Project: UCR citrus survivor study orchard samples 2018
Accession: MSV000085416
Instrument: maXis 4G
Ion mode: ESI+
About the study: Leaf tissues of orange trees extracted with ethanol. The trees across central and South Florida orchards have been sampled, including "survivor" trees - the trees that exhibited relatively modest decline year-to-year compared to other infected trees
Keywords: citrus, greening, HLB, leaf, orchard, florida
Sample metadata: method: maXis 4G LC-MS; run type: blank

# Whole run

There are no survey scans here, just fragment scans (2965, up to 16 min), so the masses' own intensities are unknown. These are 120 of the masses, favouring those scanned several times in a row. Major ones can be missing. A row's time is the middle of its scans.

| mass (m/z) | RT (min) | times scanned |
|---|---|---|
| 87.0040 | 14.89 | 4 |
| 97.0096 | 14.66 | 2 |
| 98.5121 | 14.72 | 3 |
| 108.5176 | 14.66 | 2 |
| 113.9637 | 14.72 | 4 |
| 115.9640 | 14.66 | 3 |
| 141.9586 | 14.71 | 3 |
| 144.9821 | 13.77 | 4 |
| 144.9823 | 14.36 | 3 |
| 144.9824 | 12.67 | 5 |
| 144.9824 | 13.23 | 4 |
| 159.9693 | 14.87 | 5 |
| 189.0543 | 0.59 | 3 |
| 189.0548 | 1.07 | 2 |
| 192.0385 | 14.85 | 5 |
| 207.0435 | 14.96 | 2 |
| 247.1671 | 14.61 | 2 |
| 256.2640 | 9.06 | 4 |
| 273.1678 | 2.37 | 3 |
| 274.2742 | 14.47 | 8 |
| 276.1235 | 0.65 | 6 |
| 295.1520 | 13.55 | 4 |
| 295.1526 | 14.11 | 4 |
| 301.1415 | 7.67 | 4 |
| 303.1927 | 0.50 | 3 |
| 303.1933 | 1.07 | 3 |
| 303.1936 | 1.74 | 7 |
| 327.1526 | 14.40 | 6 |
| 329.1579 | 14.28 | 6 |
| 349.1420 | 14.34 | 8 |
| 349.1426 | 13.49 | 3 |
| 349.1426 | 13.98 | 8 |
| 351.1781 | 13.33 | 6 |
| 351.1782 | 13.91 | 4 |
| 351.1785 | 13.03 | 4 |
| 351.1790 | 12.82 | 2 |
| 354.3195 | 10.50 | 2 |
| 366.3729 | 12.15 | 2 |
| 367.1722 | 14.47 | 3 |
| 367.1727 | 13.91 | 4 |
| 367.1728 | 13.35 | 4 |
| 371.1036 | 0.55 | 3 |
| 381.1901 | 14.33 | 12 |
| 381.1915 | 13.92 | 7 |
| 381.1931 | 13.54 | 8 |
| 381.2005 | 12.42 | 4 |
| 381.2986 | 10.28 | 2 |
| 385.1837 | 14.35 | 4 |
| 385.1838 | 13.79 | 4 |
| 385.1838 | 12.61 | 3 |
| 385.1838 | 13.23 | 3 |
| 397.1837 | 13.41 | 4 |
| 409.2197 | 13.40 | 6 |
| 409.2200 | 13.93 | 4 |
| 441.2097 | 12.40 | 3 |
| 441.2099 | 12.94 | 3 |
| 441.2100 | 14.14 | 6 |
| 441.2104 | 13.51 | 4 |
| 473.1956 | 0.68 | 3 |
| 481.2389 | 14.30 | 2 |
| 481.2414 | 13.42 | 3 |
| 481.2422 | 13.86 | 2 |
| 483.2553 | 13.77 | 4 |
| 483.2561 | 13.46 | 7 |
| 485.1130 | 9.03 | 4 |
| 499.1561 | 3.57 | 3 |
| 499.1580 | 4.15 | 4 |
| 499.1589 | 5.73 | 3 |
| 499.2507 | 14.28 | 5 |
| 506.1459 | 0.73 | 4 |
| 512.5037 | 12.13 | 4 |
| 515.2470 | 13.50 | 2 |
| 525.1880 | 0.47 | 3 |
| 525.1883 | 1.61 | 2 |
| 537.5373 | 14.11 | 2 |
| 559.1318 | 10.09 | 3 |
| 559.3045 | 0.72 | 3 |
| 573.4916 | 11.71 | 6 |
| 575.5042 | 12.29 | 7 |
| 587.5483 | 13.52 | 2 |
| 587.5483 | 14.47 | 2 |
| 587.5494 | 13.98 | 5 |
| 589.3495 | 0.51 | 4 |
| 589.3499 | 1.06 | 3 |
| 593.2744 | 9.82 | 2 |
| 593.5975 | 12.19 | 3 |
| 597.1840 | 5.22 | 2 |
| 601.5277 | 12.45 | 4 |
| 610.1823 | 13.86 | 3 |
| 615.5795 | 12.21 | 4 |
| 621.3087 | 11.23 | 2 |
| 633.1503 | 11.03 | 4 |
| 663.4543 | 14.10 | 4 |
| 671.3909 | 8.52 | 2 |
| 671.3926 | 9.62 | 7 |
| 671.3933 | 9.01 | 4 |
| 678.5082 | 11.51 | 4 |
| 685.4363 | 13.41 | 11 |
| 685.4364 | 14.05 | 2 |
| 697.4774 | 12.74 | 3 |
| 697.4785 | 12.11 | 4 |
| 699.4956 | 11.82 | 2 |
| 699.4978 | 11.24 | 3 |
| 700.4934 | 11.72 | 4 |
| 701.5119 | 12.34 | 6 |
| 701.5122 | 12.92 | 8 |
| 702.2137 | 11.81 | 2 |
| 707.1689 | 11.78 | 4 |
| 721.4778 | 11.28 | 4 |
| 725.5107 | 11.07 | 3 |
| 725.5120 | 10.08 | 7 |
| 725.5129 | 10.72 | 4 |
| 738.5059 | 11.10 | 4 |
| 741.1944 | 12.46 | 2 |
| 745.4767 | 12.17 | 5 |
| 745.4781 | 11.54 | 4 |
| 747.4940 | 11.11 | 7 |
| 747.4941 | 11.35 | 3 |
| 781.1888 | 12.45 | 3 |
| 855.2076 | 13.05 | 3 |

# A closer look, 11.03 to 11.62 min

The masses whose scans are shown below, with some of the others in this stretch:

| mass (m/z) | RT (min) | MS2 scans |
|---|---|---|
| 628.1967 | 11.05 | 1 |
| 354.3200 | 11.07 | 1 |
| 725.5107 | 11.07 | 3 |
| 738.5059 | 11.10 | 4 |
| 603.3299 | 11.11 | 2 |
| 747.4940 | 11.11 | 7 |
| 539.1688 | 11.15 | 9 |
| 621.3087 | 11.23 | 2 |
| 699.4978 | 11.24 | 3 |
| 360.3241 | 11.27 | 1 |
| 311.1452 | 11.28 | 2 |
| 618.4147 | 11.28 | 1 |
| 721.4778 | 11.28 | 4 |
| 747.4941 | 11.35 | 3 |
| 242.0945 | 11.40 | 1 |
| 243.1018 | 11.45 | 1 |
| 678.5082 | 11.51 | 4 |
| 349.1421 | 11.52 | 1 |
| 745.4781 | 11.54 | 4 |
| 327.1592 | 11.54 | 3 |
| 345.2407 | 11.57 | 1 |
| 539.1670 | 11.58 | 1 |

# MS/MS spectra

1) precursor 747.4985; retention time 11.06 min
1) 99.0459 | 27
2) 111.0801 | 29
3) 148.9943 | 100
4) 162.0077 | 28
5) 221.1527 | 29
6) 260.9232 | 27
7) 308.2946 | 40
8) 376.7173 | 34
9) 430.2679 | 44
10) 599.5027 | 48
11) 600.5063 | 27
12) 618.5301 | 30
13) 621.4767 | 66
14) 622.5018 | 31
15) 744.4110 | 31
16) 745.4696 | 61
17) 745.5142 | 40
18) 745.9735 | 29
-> Best ion formula, uncertain: C41H73NaO8P+. This ion alone may not settle the call.

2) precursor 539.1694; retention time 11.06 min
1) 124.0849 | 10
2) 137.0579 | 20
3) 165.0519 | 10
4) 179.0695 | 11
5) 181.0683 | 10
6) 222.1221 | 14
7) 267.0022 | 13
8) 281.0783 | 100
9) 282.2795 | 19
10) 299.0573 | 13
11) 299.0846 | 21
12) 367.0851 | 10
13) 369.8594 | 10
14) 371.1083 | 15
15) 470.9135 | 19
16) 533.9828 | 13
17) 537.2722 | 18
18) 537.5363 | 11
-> Best ion formula, uncertain: C30H28NaO8+. A better scan would help confirm this. Estimated probability 0.78.
Peak formulas, by exact mass: m/z 281.0783 C15H14NaO4+ | m/z 179.0695 C10H11O3+ | m/z 165.0519 C7H10NaO3+ | m/z 137.0579 C6H10NaO2+

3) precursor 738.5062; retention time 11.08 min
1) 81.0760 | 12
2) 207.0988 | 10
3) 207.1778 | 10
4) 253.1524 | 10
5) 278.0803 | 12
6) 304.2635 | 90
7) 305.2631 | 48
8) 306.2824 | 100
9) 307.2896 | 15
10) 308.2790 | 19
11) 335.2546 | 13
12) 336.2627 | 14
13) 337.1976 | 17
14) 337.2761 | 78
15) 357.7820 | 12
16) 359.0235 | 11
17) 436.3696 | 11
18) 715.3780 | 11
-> Best ion formula, uncertain: C41H73NO8P+.

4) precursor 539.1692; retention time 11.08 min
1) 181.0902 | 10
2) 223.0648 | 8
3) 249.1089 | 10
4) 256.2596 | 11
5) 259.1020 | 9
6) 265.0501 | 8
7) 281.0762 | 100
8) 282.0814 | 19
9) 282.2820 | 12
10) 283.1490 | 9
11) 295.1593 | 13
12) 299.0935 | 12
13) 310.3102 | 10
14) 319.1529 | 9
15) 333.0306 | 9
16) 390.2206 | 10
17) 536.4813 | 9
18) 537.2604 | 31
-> Best ion formula, uncertain: C30H28NaO8+.

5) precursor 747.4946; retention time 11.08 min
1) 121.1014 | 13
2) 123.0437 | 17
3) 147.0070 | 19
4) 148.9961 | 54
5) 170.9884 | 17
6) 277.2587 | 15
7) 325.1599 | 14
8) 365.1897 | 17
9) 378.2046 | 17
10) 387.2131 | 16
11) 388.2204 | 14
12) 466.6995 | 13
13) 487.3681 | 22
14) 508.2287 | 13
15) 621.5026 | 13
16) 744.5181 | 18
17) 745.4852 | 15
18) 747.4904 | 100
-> The ion is C41H73NaO8P+. This ion alone may not settle the call.

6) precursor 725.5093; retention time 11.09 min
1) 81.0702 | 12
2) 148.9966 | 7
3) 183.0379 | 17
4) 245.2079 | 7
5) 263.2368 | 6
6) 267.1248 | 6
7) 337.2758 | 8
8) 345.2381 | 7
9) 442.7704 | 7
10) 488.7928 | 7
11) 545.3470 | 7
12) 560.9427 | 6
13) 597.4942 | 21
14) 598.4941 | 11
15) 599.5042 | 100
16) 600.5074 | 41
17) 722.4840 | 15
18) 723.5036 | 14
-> Likely CCCCCC=CCC=CCCCCCCCC(=O)OCC(COP(=O)(O)OCC)OC(=O)CCCCCCCC=CCC=CCCCCC or a close isomer (C41H73O8P, [M+H]+). Estimated probability 0.85. Likely class: Glycerophospholipids.
Chance of each structure for C41H73O8P [M+H]+: CCCCCC=CCC=CCCCCCCCC(=O)OCC(COP(=O)(O)OCC)OC(=O)CCCCCCCC=CCC=CCCCCC: 19% | CCC=CCC=CCC=CCC=CCCCCCCC(=O)OC(COC(=O)CCCCCCCCCCCCCCC)COP(=O)(O)OCC: 8% | CCCCCC=CCC=CCC=CCC=CCCCC(=O)OC(COC(=O)CCCCCCCCCCCCCCC)COP(=O)(O)OCC: 6% | CCCCC=CCC=CCCCCCCCC(=O)OCC(COP(=O)(O)OCC)OC(=O)CCCCCCCC=CCC=CCCCCCC: 6% | CCCCC=CCCCCCCCC(=O)OCC(COP(=O)(O)OCC)OC(=O)CCCCCCCCC=CCC=CCC=CCCCCC: 5% | other: 56%
Peak formulas, by exact mass: m/z 599.5042 C39H67O4+ | m/z 598.4941 C39H66O4+• | m/z 263.2368 C18H31O+ | m/z 81.0702 C6H9+

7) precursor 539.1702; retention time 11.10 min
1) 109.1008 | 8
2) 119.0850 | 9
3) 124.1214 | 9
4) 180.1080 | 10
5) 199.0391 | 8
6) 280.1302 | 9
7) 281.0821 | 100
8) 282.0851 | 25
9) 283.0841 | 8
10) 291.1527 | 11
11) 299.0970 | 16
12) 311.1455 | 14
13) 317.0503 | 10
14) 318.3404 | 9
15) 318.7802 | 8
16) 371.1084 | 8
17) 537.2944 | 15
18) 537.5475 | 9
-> Best ion formula, uncertain: C30H28NaO8+. A better scan would help confirm this.

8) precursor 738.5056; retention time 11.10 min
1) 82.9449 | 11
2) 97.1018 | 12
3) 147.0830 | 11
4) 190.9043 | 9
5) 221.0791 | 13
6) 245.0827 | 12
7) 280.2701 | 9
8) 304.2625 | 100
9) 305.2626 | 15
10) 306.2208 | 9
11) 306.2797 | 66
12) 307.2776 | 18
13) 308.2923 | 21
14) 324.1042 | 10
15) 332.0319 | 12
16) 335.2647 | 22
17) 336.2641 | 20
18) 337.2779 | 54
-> Ion C41H73NO8P+, likely [M+H]+ of C41H72NO8P; structure open. Estimated probability 0.74. Likely class: Glycerophospholipids.
Chance of each structure for C41H72NO8P [M+H]+: LNAPE 36:5|LNAPE 18:2/N-18:3, CCC=CCC=CCC=CCCCCCCCC(=O)NCCOP(=O)(O)OCC(O)COC(=O)CCCCCCCC=CCC=CCCCCC: 6% | CCCCCC=CCC=CCC=CCCCCC(=O)NCCOP(=O)(O)OCC(O)COC(=O)CCCCCCCC=CCC=CCCCCC: 6% | CCCCCC=CCC=CCC=CCCCCC(=O)OCC(O)COP(=O)(O)OCCNC(=O)CCCCCCCC=CCC=CCCCCC: 6% | CCC=CCC=CCC=CCCCCCCCC(=O)NCCOP(=O)(O)OCC(O)COC(=O)CCCCCCCC=CC=CCCCCCC: 6% | CCCCCC=CCC=CCC=CCCCCC(=O)NCCOP(=O)(O)OCC(O)COC(=O)CCCCCCCC=CC=CCCCCCC: 6% | other: 70%
Peak formulas, by exact mass: m/z 337.2779 C24H35N+• | m/z 336.2641 C17H39NO3P+ | m/z 306.2797 C20H36NO+ | m/z 306.2208 C22H28N+ | m/z 304.2625 C20H34NO+ | m/z 245.0827 C17H11NO+• | m/z 97.1018 C7H13+

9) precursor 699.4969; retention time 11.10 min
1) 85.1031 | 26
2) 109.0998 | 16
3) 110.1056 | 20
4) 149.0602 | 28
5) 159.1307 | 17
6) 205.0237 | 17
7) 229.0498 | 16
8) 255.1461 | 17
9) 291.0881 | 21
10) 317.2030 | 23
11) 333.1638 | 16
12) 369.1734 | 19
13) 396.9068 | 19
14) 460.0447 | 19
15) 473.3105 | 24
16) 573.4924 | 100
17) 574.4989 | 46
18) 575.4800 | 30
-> The ion is C39H72O8P+. A better scan would help confirm this.

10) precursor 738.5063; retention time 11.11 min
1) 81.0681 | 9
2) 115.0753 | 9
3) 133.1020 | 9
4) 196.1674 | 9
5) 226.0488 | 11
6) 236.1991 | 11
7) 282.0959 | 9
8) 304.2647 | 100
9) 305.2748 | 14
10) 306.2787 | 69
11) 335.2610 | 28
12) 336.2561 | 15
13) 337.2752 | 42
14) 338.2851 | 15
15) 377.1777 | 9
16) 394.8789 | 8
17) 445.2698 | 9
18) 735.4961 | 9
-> Likely LNAPE 36:5|LNAPE 18:2/N-18:3, CCC=CCC=CCC=CCCCCCCCC(=O)NCCOP(=O)(O)OCC(O)COC(=O)CCCCCCCC=CCC=CCCCCC or a close isomer (C41H72NO8P, [M+H]+). Estimated probability 0.74. Likely class: Glycerophospholipids.
Chance of each structure for C41H72NO8P [M+H]+: LNAPE 36:5|LNAPE 18:2/N-18:3, CCC=CCC=CCC=CCCCCCCCC(=O)NCCOP(=O)(O)OCC(O)COC(=O)CCCCCCCC=CCC=CCCCCC: 18% | CCCCCC=CCC=CCC=CCCCCC(=O)NCCOP(=O)(O)OCC(O)COC(=O)CCCCCCCC=CC=CCCCCCC: 11% | CCC=CCC=CCC=CCCCCCCCC(=O)NCCOP(=O)(O)OCC(O)COC(=O)CCCCCCCC=CC=CCCCCCC: 10% | CCCCCC=CCC=CCC=CCCCCC(=O)NCCOP(=O)(O)OCC(O)COC(=O)CCCCCCCC=CCC=CCCCCC: 9% | CCC=CCC=CCC=CCCCCCCCC(=O)OCC(O)COP(=O)(O)OCCNC(=O)CCCCCCCC=CCC=CCCCCC: 6% | other: 46%
Peak formulas, by exact mass: m/z 445.2698 C23H42O6P+ | m/z 338.2851 C24H36N+ | m/z 335.2610 C24H33N+• | m/z 306.2787 C20H36NO+ | m/z 304.2647 C20H34NO+ | m/z 226.0488 C13H8NO3+ | m/z 133.1020 C10H13+ | m/z 115.0753 C6H11O2+

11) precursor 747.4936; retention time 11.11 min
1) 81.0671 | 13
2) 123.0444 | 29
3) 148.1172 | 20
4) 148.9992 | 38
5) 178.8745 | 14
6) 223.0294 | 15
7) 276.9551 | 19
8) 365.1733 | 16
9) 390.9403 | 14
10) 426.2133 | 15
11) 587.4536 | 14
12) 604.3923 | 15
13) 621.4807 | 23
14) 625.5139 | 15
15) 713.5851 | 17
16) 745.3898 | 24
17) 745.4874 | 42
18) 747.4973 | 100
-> Comes out with scan 6, and together they fit one molecule, C41H73O8P, as [M+H]+ there and [M+Na]+ here. The ion is then C41H73NaO8P+.

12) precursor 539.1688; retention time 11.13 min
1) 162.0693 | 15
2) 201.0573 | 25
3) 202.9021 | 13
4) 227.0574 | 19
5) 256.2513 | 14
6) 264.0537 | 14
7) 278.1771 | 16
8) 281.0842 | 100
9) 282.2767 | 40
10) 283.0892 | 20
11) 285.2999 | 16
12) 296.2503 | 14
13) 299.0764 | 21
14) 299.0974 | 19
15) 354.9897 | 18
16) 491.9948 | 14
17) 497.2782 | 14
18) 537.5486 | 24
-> Best ion formula, uncertain: C30H28NaO8+. A better scan would help confirm this. Much of the strong signal is not assigned to this ion.

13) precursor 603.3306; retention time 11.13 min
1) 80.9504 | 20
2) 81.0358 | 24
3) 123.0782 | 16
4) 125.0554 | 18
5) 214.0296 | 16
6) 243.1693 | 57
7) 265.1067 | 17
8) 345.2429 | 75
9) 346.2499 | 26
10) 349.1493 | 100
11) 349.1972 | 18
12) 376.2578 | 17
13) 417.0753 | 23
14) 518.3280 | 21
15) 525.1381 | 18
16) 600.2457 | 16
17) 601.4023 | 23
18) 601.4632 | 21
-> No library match. No formula scored well.

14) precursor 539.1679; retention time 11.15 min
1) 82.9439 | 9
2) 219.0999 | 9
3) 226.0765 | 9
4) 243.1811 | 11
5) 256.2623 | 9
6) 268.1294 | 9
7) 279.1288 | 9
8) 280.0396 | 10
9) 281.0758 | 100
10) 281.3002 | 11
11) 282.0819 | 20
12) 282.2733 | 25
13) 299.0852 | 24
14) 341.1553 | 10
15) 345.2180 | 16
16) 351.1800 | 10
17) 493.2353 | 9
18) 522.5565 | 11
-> Best ion formula, uncertain: C30H28NaO8+.

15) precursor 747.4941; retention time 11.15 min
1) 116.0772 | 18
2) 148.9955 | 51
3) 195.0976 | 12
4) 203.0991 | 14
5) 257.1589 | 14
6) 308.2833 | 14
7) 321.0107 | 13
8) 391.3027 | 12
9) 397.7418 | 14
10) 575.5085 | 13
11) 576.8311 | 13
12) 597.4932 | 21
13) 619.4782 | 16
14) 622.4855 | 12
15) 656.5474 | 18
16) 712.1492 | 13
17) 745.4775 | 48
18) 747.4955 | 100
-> Elutes with scan 6, and together they fit one molecule, C41H73O8P, as [M+H]+ there and [M+Na]+ here. That would make the ion C41H73NaO8P+.

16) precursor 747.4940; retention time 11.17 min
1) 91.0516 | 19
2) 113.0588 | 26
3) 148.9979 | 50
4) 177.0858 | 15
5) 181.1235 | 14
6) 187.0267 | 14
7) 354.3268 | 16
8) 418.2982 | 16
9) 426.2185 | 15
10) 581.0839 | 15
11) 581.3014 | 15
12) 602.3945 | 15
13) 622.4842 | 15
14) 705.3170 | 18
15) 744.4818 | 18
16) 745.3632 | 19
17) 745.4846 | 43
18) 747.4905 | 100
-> Appears at about the same time as scan 6, and together they fit one molecule, C41H73O8P, as [M+H]+ there and [M+Na]+ here. The ion is then C41H73NaO8P+.

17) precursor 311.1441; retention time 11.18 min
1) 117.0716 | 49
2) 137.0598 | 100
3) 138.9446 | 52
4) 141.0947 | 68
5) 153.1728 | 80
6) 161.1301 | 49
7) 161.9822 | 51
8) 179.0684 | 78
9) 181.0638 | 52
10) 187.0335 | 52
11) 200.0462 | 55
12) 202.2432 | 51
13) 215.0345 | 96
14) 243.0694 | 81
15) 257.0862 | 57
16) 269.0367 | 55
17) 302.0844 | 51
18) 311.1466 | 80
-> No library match. No formula scored well.

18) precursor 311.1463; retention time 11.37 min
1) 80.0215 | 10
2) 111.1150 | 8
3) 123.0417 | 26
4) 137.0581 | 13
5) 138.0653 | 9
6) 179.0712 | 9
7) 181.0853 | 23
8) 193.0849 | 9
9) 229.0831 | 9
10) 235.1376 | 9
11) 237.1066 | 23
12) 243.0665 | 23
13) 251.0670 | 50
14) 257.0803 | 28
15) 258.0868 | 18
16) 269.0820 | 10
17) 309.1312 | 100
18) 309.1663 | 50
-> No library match. No formula scored well. Small ions: 138.0653 C6H8N3O+.

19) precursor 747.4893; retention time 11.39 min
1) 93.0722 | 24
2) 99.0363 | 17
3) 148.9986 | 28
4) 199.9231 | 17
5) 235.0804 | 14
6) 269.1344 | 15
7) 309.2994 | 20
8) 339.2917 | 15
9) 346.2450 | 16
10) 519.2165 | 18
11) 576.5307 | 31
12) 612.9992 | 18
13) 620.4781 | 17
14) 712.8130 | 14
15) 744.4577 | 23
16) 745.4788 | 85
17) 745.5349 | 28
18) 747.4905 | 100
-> Best ion formula, uncertain: C41H73NaO8P+. This ion alone may not settle the call.

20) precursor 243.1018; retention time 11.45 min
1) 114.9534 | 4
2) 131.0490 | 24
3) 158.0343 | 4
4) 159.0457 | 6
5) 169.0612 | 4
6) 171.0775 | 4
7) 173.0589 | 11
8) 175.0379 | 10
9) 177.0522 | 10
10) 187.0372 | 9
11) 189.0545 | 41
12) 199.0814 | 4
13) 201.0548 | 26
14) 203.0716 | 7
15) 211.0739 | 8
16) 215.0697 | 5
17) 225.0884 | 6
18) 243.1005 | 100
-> The ion is C15H15O3+. A better scan would help confirm this. Estimated probability 0.98.
Chance of each structure for C15H16O4 [M+H-H2O]+: Auraptenol, C=C(C)C(O)Cc1c(OC)ccc2ccc(=O)oc12: 13% | Micromarin F, COc1ccc2ccc(=O)oc2c1CC=C(C)CO: 5% | other: 82%
Peak formulas, by exact mass: m/z 243.1005 C15H15O3+ precursor | m/z 215.0697 C13H11O3+ | m/z 201.0548 C12H9O3+ | m/z 189.0545 C11H9O3+ | m/z 175.0379 C10H7O3+ | m/z 173.0589 C11H9O2+ | m/z 131.0490 C9H7O+

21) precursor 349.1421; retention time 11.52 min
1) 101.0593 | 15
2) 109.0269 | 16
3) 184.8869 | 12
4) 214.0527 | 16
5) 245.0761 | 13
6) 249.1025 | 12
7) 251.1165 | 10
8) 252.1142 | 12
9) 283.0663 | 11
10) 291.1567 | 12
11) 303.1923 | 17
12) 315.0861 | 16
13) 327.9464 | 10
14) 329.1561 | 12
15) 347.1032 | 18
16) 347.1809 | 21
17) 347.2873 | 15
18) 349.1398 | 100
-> Best ion formula, uncertain: C20H22NaO4+. This ion alone may not settle the call.

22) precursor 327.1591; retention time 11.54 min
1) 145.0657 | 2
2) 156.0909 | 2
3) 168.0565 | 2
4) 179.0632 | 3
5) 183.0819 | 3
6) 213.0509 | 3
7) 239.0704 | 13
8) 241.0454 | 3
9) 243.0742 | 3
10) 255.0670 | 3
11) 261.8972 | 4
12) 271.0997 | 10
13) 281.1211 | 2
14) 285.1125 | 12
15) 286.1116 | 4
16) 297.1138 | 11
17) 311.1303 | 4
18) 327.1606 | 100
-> Best ion formula, uncertain: C20H23O4+.

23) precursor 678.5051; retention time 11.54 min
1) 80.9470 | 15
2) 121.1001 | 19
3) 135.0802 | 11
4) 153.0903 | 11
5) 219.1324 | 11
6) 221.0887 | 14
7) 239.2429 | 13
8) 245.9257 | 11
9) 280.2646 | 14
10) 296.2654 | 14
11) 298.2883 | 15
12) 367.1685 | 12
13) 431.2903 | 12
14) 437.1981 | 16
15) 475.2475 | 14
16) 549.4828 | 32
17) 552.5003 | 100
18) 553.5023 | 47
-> Best ion formula, uncertain: C36H73NO8P+. A better scan would help confirm this.

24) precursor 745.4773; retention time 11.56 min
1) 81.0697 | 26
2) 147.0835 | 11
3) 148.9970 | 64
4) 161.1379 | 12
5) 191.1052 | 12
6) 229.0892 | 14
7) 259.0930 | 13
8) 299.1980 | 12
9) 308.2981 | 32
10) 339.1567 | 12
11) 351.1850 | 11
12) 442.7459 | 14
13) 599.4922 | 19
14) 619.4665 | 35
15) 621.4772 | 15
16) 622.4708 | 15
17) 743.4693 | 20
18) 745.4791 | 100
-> Best ion formula, uncertain: C41H71NaO8P+.

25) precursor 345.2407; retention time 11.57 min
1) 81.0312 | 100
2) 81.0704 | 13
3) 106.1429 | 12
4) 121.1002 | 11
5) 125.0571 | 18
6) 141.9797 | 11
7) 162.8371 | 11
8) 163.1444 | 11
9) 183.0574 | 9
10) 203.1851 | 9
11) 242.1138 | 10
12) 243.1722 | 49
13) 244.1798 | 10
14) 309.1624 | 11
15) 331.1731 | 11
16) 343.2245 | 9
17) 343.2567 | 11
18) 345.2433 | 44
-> Best ion formula, uncertain: C20H34NaO3+. Estimated probability 0.70.
Peak formulas, by exact mass: m/z 345.2433 C20H34NaO3+ precursor | m/z 243.1722 C15H24NaO+ | m/z 125.0571 C5H10NaO2+ | m/z 121.1002 C9H13+ | m/z 81.0704 C6H9+ | m/z 81.0312 C3H6NaO+

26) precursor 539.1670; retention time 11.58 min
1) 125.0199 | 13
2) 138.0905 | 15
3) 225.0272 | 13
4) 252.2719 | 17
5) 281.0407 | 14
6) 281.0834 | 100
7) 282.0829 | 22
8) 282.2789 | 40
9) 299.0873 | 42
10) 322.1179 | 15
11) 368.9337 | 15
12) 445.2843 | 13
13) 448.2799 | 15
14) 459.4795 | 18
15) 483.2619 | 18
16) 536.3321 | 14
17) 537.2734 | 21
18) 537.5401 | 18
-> The ion is C30H28NaO8+. A better scan would help confirm this. Much of the strong signal is not assigned to this ion.

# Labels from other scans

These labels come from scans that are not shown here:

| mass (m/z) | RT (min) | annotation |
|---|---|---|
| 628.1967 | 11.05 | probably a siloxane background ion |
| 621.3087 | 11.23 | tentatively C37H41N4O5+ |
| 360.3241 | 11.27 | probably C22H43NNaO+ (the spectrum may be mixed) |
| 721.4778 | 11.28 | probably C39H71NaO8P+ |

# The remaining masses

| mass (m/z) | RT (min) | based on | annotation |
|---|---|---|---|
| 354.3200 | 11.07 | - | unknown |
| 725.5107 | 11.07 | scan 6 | likely CCCCCC=CCC=CCCCCCCCC(=O)OCC(COP(=O)(O)OCC)OC(=O)CCCCCCCC=CCC=CCCCCC or an isomer, C41H73O8P [M+H]+ |
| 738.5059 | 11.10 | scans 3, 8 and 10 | likely LNAPE 36:5|LNAPE 18:2/N-18:3 or an isomer, C41H72NO8P [M+H]+ |
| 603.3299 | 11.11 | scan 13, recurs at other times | unknown (perhaps background, or a peak's tail) |
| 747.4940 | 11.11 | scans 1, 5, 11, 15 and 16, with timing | probably [M+Na]+ of the molecule that gives 725.5107 (C41H73O8P) |
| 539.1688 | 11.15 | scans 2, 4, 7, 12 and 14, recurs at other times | tentatively C30H28NaO8+ (perhaps background, or a peak's tail) |
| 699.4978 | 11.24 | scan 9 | probably C39H72O8P+ |
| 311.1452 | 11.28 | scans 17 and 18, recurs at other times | unknown (perhaps background, or a peak's tail) |
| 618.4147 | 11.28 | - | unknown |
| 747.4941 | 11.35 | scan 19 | tentatively C41H73NaO8P+ |
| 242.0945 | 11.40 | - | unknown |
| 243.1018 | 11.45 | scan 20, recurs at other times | probably C15H15O3+ (perhaps background, or a peak's tail) |
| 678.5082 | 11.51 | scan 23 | tentatively C36H73NO8P+ |
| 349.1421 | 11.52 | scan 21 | tentatively C20H22NaO4+ |
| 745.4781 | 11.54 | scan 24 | tentatively C41H71NaO8P+ |
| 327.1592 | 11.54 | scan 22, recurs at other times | tentatively C20H23O4+ (perhaps background, or a peak's tail) |
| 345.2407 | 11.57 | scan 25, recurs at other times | tentatively C20H34NaO3+ (perhaps background, or a peak's tail) |
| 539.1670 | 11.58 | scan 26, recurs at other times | probably C30H28NaO8+ (the spectrum may be mixed) (perhaps background, or a peak's tail) |

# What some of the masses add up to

- At 11.07 min, 2 masses probably come from one molecule, likely CCCCCC=CCC=CCCCCCCCC(=O)OCC(COP(=O)(O)OCC)OC(=O)CCCCCCCC=CCC=CCCCCC or an isomer (C41H73O8P): 725.5107 [M+H]+ and 747.4940 [M+Na]+.